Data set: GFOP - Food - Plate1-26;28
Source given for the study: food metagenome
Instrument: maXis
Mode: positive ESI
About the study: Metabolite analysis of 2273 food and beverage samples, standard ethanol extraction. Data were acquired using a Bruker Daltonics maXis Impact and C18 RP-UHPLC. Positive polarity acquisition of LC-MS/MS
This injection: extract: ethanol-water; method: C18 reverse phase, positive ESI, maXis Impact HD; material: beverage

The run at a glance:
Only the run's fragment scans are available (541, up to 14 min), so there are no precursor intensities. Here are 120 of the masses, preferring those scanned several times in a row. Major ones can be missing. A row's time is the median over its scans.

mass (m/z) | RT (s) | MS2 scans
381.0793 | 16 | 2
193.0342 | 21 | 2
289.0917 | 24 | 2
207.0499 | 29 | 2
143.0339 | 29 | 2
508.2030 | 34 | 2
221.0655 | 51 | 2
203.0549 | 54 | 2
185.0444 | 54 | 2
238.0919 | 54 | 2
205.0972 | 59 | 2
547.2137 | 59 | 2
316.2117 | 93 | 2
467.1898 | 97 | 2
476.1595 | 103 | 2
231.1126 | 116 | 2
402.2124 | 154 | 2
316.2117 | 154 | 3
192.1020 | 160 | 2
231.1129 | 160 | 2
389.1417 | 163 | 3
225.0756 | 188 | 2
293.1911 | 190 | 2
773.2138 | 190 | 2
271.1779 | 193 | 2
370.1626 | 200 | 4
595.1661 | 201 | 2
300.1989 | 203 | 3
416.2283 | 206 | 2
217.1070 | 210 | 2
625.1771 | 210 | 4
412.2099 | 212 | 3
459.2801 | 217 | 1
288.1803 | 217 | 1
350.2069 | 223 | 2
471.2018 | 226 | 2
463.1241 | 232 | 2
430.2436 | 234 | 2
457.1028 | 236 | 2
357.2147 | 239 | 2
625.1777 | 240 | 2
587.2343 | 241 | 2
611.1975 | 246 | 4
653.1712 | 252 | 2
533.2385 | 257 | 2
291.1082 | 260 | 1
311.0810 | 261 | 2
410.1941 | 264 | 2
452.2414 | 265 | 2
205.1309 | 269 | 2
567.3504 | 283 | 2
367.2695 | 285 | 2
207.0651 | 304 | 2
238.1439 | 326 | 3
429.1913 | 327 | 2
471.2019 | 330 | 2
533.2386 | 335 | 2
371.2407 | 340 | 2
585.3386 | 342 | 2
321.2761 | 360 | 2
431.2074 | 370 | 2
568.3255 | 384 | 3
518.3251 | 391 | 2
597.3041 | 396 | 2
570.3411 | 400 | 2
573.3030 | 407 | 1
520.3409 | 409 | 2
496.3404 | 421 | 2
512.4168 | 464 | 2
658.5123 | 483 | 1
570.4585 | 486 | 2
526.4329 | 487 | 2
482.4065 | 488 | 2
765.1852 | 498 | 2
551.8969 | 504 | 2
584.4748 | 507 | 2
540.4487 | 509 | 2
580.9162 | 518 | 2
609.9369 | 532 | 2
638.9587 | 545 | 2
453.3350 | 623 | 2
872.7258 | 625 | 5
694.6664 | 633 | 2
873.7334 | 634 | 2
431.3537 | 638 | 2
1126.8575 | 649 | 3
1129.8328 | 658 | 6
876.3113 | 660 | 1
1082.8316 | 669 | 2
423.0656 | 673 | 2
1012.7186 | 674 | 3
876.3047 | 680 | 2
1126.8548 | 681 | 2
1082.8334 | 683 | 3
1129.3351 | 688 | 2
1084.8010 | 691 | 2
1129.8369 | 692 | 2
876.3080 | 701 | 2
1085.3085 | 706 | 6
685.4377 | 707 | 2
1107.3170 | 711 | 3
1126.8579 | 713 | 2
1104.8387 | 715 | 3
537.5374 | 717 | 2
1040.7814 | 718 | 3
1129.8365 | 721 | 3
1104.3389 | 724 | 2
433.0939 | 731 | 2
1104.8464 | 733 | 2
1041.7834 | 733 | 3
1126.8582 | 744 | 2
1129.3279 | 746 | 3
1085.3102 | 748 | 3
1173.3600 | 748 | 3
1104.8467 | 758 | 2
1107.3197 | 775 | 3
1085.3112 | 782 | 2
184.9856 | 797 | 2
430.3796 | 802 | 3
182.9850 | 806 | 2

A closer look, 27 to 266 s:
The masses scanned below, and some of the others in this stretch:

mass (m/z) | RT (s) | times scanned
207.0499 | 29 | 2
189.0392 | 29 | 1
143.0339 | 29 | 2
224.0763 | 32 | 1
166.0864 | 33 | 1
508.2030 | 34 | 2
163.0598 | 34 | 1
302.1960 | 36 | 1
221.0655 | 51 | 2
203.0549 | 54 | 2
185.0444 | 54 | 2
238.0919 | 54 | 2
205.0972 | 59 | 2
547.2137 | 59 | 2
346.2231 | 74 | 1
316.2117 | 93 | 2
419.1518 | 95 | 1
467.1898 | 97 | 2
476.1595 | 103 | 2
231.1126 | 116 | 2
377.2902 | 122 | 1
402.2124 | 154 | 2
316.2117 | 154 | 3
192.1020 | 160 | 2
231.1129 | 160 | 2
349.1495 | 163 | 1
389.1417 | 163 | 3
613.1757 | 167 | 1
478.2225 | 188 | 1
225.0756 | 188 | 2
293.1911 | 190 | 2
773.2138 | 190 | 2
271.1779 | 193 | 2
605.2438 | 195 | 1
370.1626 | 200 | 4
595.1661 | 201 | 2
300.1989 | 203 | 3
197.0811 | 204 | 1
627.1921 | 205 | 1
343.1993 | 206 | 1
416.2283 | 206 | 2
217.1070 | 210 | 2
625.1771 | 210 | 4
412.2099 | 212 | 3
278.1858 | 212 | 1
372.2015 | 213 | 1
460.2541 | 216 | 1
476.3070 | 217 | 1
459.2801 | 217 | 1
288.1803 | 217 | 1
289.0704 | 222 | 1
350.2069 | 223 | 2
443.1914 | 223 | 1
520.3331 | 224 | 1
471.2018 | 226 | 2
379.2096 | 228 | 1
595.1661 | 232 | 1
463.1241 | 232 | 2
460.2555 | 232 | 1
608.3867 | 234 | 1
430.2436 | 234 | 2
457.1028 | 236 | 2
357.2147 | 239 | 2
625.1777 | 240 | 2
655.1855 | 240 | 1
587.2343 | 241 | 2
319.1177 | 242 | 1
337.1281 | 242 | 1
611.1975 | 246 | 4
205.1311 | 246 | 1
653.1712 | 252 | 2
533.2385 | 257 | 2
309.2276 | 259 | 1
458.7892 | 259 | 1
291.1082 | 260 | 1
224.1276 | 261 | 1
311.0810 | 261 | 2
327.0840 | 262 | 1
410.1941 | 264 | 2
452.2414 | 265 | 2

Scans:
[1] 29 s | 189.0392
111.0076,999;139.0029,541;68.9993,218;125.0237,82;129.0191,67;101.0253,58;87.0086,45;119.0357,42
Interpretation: Fragments: 129.0191 C5H5O4+, 125.0237 C6H5O3+, 111.0076 C5H3O3+, 87.0086 C3H3O3+. C7H9O6+; most likely C7H8O6 as [M+H]+. No structure assigned. Confidence 0.81. Likely class: Carboxylic acids and derivatives.
Structure candidates for C7H8O6 [M+H]+, most likely first: 2-(methoxycarbonylmethyl)but-2-enedioic acid, COC(=O)CC(=CC(=O)O)C(=O)O: 10%; 3-(methoxycarbonyl)pent-2-enedioic acid, COC(=O)C(=CC(=O)O)CC(=O)O: 6%; other: 84%

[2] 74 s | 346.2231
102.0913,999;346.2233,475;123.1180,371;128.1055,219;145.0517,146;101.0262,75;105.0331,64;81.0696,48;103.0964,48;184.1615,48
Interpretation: C17H32NO6+; most likely C17H31NO6 as [M+H]+. No structure assigned. Confidence 0.97.
Structure candidates for C17H31NO6 [M+H]+, most likely first: CC1(C)CC(OC(=O)CCC(=O)OCCO)CC(C)(C)N1CCO (in silico): 16%; CC1(C)CC(OCCOC(=O)CCC(=O)O)CC(C)(C)N1CCO (in silico): 5%; other: 79%

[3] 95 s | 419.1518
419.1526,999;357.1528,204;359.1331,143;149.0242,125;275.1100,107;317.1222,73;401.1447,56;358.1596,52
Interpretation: Fragments: 357.1528 C15H26NaO8+, 275.1100 C10H20NaO7+, 149.0242 C8H5O3+. C16H28NaO11+; most likely C16H28O11 as [M+Na]+. No structure assigned. Confidence 0.96.
Structure candidates for C16H28O11 [M+Na]+, most likely first: CC(O)C(C)OC1OC(COC(=O)CC(C)(O)CC(=O)O)C(O)C(O)C1O (in silico): 10%; other: 90%

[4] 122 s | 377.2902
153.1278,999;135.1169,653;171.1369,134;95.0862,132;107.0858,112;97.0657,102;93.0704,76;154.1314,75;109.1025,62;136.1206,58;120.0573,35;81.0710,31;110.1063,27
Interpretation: Assigned product ions: 153.1278 C10H17O+, 135.1169 C10H15+, 95.0862 C7H11+. Composition C20H41O6+; not identified further. Confidence 1.00.
Structure candidates for C10H20O3 [2M+H]+, most likely first: p-Menthane-1,2,8-triol, CC(C)(O)C1CCC(C)(O)C(O)C1: 17%; Mullilam diol, CC(C)C1(O)CCC(C)(O)C(O)C1: 7%; 4-(2-hydroxypropan-2-yl)-1-methylcyclohexane-1,3-diol, CC1(O)CCC(C(C)(C)O)C(O)C1: 3%; other: 73%

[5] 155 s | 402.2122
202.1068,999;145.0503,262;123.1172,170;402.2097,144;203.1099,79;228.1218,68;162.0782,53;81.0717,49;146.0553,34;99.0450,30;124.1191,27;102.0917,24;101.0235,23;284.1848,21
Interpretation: Fragments: 202.1068 C9H16NO4+, 145.0503 C6H9O4+. C19H32NO8+; most likely C19H31NO8 as [M+H]+. No structure assigned. Confidence 0.98. Likely class: Carboxylic acids and derivatives.
Structure candidates for C19H31NO8 [M+H]+, most likely first: CC1(C)CC(OC(=O)CCC(=O)O)CC(C)(C)N1CCOC(=O)CCC(=O)O (in silico): 22%; other: 78%

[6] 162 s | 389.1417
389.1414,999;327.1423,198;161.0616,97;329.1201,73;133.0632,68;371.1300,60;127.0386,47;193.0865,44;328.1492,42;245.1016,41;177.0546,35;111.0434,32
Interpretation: Assigned product ions: 329.1201 C13H22NaO8+, 327.1423 C14H24NaO7+, 245.1016 C11H17O6+, 193.0865 C11H13O3+, 133.0632 C7H10NaO+, 127.0386 C6H7O3+. C15H26NaO10+; most likely C15H26O10 as [M+Na]+. No structure assigned. Confidence 0.97.
Structure candidates for C15H26O10 [M+Na]+, most likely first: CC(C)OC1OC(COC(=O)CC(C)(O)CC(=O)O)C(O)C(O)C1O: 38%; CC(C)OC1OC(CO)C(OC(=O)CC(C)(O)CC(=O)O)C(O)C1O: 10%; other: 52%

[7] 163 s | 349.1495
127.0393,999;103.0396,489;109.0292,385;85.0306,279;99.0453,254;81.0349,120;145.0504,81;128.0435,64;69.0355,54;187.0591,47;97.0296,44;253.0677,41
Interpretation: Composition C15H25O9+; not identified further. Confidence 1.00.

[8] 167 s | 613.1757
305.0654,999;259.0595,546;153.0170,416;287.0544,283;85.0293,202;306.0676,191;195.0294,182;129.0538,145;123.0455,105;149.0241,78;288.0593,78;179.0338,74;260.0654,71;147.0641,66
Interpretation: Assigned ions: 305.0654 C15H13O7+, 287.0544 C15H11O6+, 259.0595 C14H11O5+. C27H33O16+; most likely C27H32O16 as [M+H]+. No structure assigned. Confidence 0.99. Likely class: Flavonoids.
Structure candidates for C27H32O16 [M+H]+, most likely first: CC1OC(OCC2OC(Oc3cc(O)c4c(c3)OC(c3ccc(O)c(O)c3)C(O)C4=O)C(O)C(O)C2O)C(O)C(O)C1O: 11%; other: 89%

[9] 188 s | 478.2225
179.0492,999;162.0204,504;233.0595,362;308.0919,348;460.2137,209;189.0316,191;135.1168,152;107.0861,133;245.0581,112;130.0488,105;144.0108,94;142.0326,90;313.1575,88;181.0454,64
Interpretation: Assigned ions: 460.2137 C20H34N3O7S+, 308.0919 C10H18N3O6S+, 144.0108 C5H6NO2S+, 142.0326 C6H8NOS+, 135.1168 C10H15+, 107.0861 C8H11+. C20H36N3O8S+; most likely C20H35N3O8S as [M+H]+. No structure assigned. Confidence 0.81. Likely class: Carboxylic acids and derivatives.
Structure candidates for C20H35N3O8S [M+H]+, most likely first: CCCCCCC(O)C(CC=O)SCC(NC(=O)CCC(N)C(=O)O)C(=O)NCC(=O)O: 17%; other: 83%

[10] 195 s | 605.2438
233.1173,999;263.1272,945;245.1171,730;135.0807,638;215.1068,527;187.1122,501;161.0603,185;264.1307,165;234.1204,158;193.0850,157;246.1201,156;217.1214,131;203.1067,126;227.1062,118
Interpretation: Assigned product ions: 263.1272 C15H19O4+, 245.1171 C15H17O3+, 233.1173 C14H17O3+. Composition C27H41O15+; not identified further. Confidence 1.00. Likely class: Prenol lipids.

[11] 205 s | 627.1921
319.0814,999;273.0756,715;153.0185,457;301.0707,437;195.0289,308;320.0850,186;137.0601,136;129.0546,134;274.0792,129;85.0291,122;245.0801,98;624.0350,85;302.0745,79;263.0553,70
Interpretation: Fragments: 319.0814 C16H15O7+, 273.0756 C15H13O5+, 153.0185 C7H5O4+. C28H35O16+; most likely C28H34O16 as [M+H]+. No structure assigned. Confidence 1.00. Likely class: Flavonoids.
Structure candidates for C28H34O16 [M+H]+, most likely first: COc1ccc(C2Oc3cc(OC4OC(CO)C(O)C(O)C4OC4OC(C)C(O)C(O)C4O)cc(O)c3C(=O)C2O)cc1O: 7%; COc1cc(C2Oc3cc(O)cc(O)c3C(=O)C2OC2OC(COC3OC(C)C(O)C(O)C3O)C(O)C(O)C2O)ccc1O: 4%; other: 89%

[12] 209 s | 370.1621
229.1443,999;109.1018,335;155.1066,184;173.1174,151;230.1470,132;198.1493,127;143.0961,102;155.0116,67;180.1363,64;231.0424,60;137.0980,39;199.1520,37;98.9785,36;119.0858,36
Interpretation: Fragments: 229.1443 C12H21O4+, 155.1066 C9H15O2+, 109.1018 C8H13+. Tentatively the lipid LPE 9:1;O (C14H28NO8P, [M+H]+). Confidence 0.66.

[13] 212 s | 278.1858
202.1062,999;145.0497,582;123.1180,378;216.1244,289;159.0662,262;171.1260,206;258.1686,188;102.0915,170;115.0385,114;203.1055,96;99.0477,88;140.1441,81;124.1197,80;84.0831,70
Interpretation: Fragments with one fitting formula: 140.1441 C9H18N+, 102.0915 C5H12NO+.

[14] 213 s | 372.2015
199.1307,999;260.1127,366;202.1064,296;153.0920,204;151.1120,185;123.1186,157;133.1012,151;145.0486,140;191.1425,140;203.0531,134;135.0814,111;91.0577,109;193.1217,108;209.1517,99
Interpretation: Tentative composition C18H30NO7+. Another ion of the same compound would help confirm this.

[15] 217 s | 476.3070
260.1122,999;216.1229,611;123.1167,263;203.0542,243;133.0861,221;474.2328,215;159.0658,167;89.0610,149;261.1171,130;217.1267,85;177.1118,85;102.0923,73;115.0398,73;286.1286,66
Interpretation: Fragment formulas: 260.1122 C11H18NO6+, 216.1229 C10H18NO4+, 177.1118 C8H17O4+, 159.0658 C7H11O4+, 133.0861 C6H13O3+, 123.1167 C9H15+. Composition C20H46NO11+; not identified further. Confidence 0.93. Likely class: Organooxygen compounds.

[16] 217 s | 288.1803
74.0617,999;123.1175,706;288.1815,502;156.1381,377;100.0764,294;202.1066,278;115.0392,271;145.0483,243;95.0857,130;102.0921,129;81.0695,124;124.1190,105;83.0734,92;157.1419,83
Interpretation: Losses from the precursor: C5H8O4 to 156.1381. Fragments with one fitting formula: 123.1175 C9H15+, 115.0392 C5H7O3+, 102.0921 C5H12NO+, 100.0764 C5H10NO+, 95.0857 C7H11+.

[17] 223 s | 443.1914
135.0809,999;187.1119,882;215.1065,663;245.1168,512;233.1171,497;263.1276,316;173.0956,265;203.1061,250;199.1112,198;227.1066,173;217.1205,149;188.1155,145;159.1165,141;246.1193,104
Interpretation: Assigned product ions: 187.1119 C13H15O+, 135.0809 C9H11O+. C21H31O10+; most likely C21H30O10 as [M+H]+. No structure assigned. Confidence 0.99. Likely class: Prenol lipids.
Structure candidates for C21H30O10 [M+H]+, most likely first: CC(C=CC1(O)C(C)=CC(=O)CC1(C)COC1OC(CO)C(O)C(O)C1O)=CC(=O)O: 8%; CC(C=CC1(O)C(COC2OC(CO)C(O)C(O)C2O)=CC(=O)CC1(C)C)=CC(=O)O: 5%; other: 87%

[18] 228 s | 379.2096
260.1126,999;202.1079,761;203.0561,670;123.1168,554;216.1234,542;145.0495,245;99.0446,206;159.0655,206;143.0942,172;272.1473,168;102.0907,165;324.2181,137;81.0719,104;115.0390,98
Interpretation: Fragments with one fitting formula: 159.0655 C7H11O4+, 123.1168 C9H15+, 115.0390 C5H7O3+, 99.0446 C5H7O2+.

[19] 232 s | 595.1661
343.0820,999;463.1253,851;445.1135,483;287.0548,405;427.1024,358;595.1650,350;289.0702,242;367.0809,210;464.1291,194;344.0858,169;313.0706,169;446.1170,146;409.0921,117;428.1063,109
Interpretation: Assigned product ions: 463.1253 C22H23O11+, 445.1135 C22H21O10+, 427.1024 C22H19O9+, 343.0820 C18H15O7+, 289.0702 C15H13O6+, 287.0548 C15H11O6+. Composition C27H31O15+; not identified further. Confidence 1.00. Likely class: Flavonoids.

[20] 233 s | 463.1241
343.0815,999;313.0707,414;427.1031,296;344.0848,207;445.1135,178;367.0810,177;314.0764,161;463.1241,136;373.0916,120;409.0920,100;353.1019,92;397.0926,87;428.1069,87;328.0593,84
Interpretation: Peaks explained: 343.0815 C18H15O7+, 313.0707 C17H13O6+. C22H22O11, [M+H]+: Scoparin or an isomer (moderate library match). o1c(-c2ccc(O)c(OC)c2)cc(=O)c2c(O)cc(O)c(C3OC(CO)C(O)C(O)C3O)c12 Ambiguous: Isoscoparin (COc1cc(-c2cc(=O)c3c(O)c(C4OC(CO)C(O)C(O)C4O)c(O)cc3o2)ccc1O) fits too. (Phenylpropanoids and polyketides > Flavonoids)

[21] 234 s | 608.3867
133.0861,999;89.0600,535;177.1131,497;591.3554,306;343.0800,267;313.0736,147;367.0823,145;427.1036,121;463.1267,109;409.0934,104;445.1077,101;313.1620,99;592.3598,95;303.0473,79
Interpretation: Assigned ions: 177.1131 C8H17O4+, 133.0861 C6H13O3+, 89.0600 C4H9O2+. [M+NH4]+ of C26H54O14, probably HO-PEG13-OH, OCCOCCOCCOCCOCCOCCOCCOCCOCCOCCOCCOCCOCCO. Confidence 0.85. Likely class: Organooxygen compounds.
Structure candidates for C26H54O14 [M+NH4]+, most likely first: HO-PEG13-OH, OCCOCCOCCOCCOCCOCCOCCOCCOCCOCCOCCOCCOCCO: 85%; other: 15%

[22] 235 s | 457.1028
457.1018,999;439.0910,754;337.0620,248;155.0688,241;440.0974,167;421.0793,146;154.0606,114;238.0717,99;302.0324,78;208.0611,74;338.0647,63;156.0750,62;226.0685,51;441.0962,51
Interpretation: Fragments: 439.0910 C16H14F3N8O2S+, 421.0793 C16H12F3N8OS+, 154.0606 C6H8N3O2+. C16H16F3N8O3S+ fits the precursor's mass; [M+H]+ of C16H15F3N8O3S. Structure not assigned.

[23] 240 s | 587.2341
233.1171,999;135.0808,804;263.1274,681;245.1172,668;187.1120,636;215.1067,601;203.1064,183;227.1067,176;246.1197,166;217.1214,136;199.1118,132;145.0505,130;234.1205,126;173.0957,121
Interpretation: Assigned product ions: 263.1274 C15H19O4+, 245.1172 C15H17O3+, 233.1171 C14H17O3+, 135.0808 C9H11O+. C27H39O14+; most likely C27H38O14 as [M+H]+. No structure assigned. Confidence 0.96.

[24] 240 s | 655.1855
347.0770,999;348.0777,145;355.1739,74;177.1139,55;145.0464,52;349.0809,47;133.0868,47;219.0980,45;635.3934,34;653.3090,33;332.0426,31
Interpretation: Peaks explained: 347.0770 C17H15O8+, 133.0868 C6H13O3+. Composition C29H35O17+; not identified further. Confidence 1.00. Likely class: Flavonoids.

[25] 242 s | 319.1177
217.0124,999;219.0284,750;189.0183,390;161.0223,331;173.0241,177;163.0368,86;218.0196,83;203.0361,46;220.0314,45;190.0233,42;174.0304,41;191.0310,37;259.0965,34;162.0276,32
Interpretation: C17H19O6+; most likely C17H18O6 as [M+H]+. No structure assigned.

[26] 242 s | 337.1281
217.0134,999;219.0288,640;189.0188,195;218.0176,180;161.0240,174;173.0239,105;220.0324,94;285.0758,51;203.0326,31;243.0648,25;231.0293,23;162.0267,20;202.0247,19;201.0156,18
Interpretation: Composition C17H21O7+; not identified further. Another ion of the same compound would help confirm this. Some main peaks are unassigned, so the spectrum may be mixed.

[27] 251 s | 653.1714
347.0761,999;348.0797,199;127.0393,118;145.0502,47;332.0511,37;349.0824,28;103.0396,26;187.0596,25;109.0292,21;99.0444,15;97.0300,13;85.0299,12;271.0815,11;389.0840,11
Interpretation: Assigned ions: 347.0761 C17H15O8+, 127.0393 C6H7O3+. Composition C29H33O17+; not identified further. Confidence 1.00.

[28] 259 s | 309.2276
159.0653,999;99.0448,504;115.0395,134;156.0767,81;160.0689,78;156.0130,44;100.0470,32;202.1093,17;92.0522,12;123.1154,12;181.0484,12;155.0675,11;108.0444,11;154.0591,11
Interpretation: Ranked ion formulas (unconfirmed): C15H33O6+, score 0.82. If right, neutral C15H32O6, [M+H]+. Assuming C15H33O6+: peaks explained: 159.0653 C7H11O4+, 115.0395 C5H7O3+, 99.0448 C5H7O2+.

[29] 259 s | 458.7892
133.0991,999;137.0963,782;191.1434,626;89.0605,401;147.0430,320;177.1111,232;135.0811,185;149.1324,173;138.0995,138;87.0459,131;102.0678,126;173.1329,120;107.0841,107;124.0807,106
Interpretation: Fragments with one fitting formula: 173.1329 C13H17+, 149.1324 C11H17+, 137.0963 C9H13O+, 135.0811 C9H11O+.

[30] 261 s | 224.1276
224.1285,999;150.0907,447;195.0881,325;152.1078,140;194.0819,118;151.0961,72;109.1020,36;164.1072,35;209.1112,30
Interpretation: Assigned product ions: 194.0819 C10H12NO3+, 152.1078 C9H14NO+, 150.0907 C9H12NO+, 109.1020 C8H13+. Tentative composition C12H18NO3+. Confidence 0.81.

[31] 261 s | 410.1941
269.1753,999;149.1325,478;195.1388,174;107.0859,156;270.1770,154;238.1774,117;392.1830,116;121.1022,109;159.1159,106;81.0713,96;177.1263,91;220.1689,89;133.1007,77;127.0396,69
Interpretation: Losses from the precursor: H2O to 392.1830, C2H8NO4P to 269.1753. Fragments with one fitting formula: 149.1325 C11H17+, 133.1007 C10H13+, 127.0396 C6H7O3+, 107.0859 C8H11+.

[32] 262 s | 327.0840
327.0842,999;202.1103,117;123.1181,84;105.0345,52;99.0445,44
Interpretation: Tentative composition C16H16NaO6+. Another ion of the same compound would help confirm this.

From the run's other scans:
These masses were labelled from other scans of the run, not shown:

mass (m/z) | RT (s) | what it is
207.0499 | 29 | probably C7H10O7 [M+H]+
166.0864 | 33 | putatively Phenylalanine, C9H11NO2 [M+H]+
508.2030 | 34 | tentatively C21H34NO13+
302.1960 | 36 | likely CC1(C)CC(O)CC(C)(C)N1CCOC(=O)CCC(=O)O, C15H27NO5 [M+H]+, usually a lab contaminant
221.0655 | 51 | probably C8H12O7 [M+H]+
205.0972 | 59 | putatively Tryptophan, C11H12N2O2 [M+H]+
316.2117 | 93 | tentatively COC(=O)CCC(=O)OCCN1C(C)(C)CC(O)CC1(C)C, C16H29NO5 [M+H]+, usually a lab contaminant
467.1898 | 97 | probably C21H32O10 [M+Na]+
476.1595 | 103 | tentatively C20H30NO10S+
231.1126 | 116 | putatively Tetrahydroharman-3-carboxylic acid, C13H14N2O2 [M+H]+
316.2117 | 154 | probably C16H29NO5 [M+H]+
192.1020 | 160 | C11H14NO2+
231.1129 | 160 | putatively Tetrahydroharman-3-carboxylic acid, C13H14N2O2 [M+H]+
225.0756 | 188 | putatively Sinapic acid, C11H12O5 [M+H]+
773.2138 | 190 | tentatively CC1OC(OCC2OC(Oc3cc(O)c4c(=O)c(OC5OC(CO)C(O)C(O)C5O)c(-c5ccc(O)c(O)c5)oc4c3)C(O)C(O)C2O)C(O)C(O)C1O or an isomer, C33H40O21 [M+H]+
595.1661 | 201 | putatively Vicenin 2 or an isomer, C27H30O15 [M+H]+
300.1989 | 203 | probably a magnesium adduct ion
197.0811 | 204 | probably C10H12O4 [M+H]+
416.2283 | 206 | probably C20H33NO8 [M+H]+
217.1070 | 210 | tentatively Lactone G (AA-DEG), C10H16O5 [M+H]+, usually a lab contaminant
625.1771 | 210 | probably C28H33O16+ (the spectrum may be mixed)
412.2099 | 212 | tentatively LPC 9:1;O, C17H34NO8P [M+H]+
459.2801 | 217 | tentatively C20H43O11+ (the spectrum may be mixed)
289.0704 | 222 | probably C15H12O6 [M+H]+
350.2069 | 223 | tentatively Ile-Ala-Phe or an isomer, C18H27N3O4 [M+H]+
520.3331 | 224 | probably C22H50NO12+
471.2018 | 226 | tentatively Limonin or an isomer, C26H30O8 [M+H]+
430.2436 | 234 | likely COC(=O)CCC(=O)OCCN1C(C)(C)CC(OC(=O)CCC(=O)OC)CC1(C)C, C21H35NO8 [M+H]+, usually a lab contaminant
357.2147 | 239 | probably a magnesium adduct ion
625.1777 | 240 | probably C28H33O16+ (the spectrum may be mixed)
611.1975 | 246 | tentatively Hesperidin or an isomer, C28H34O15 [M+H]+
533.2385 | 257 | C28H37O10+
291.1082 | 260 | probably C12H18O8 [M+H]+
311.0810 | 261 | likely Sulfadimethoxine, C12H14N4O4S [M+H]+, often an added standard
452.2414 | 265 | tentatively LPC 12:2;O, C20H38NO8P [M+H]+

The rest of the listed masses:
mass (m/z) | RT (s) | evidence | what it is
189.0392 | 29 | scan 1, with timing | probably [M+H-H2O]+ of the molecule that gives 207.0499 (C7H10O7)
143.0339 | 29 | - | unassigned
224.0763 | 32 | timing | probably [M+NH4]+ of the molecule that gives 207.0499 (C7H10O7)
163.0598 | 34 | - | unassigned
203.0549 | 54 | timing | probably [M+H-H2O]+ of the molecule that gives 221.0655 (C8H12O7)
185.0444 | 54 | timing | probably [M+H-2H2O]+ of the molecule that gives 221.0655 (C8H12O7)
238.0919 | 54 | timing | probably [M+NH4]+ of the molecule that gives 221.0655 (C8H12O7)
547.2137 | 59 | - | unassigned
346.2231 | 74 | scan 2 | probably C17H31NO6 [M+H]+
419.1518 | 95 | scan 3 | probably C16H28O11 [M+Na]+
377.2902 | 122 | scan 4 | C20H41O6+
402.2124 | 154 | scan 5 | probably C19H31NO8 [M+H]+
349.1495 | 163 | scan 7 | C15H25O9+
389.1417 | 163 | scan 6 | probably C15H26O10 [M+Na]+
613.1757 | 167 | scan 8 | probably C27H32O16 [M+H]+
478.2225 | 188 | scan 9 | probably C20H35N3O8S [M+H]+
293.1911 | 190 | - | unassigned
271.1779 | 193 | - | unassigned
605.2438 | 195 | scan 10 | C27H41O15+
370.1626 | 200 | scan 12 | tentatively LPE 9:1;O, C14H28NO8P [M+H]+
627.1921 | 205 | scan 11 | probably C28H34O16 [M+H]+
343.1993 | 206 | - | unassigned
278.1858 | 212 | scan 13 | unassigned
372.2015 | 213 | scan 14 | tentatively C18H30NO7+
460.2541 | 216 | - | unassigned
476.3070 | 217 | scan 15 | C20H46NO11+
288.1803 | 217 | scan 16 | unassigned
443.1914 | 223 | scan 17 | probably C21H30O10 [M+H]+
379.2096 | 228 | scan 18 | unassigned
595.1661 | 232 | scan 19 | C27H31O15+
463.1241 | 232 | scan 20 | tentatively Scoparin or an isomer, C22H22O11 [M+H]+
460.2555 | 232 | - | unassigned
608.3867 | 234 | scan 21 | likely HO-PEG13-OH, C26H54O14 [M+NH4]+, usually a lab contaminant
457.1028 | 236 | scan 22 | probably C16H15F3N8O3S [M+H]+
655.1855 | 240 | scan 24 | C29H35O17+
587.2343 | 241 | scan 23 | probably C27H38O14 [M+H]+
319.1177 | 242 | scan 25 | probably C17H18O6 [M+H]+
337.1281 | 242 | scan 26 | probably C17H21O7+ (the spectrum may be mixed)
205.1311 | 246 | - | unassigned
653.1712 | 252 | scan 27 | C29H33O17+
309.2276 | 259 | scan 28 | unassigned
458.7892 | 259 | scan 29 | unassigned
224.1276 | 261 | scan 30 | tentatively C12H18NO3+
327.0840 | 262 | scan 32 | tentatively C16H16NaO6+
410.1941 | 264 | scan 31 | unassigned

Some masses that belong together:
- At 29 s, 3 masses probably come from one molecule, C7H10O7: 207.0499 [M+H]+, 224.0763 [M+NH4]+ and 189.0392 [M+H-H2O]+.
- At 51 s, 4 masses probably come from one molecule, C8H12O7: 221.0655 [M+H]+, 238.0919 [M+NH4]+, 203.0549 [M+H-H2O]+ and 185.0444 [M+H-2H2O]+.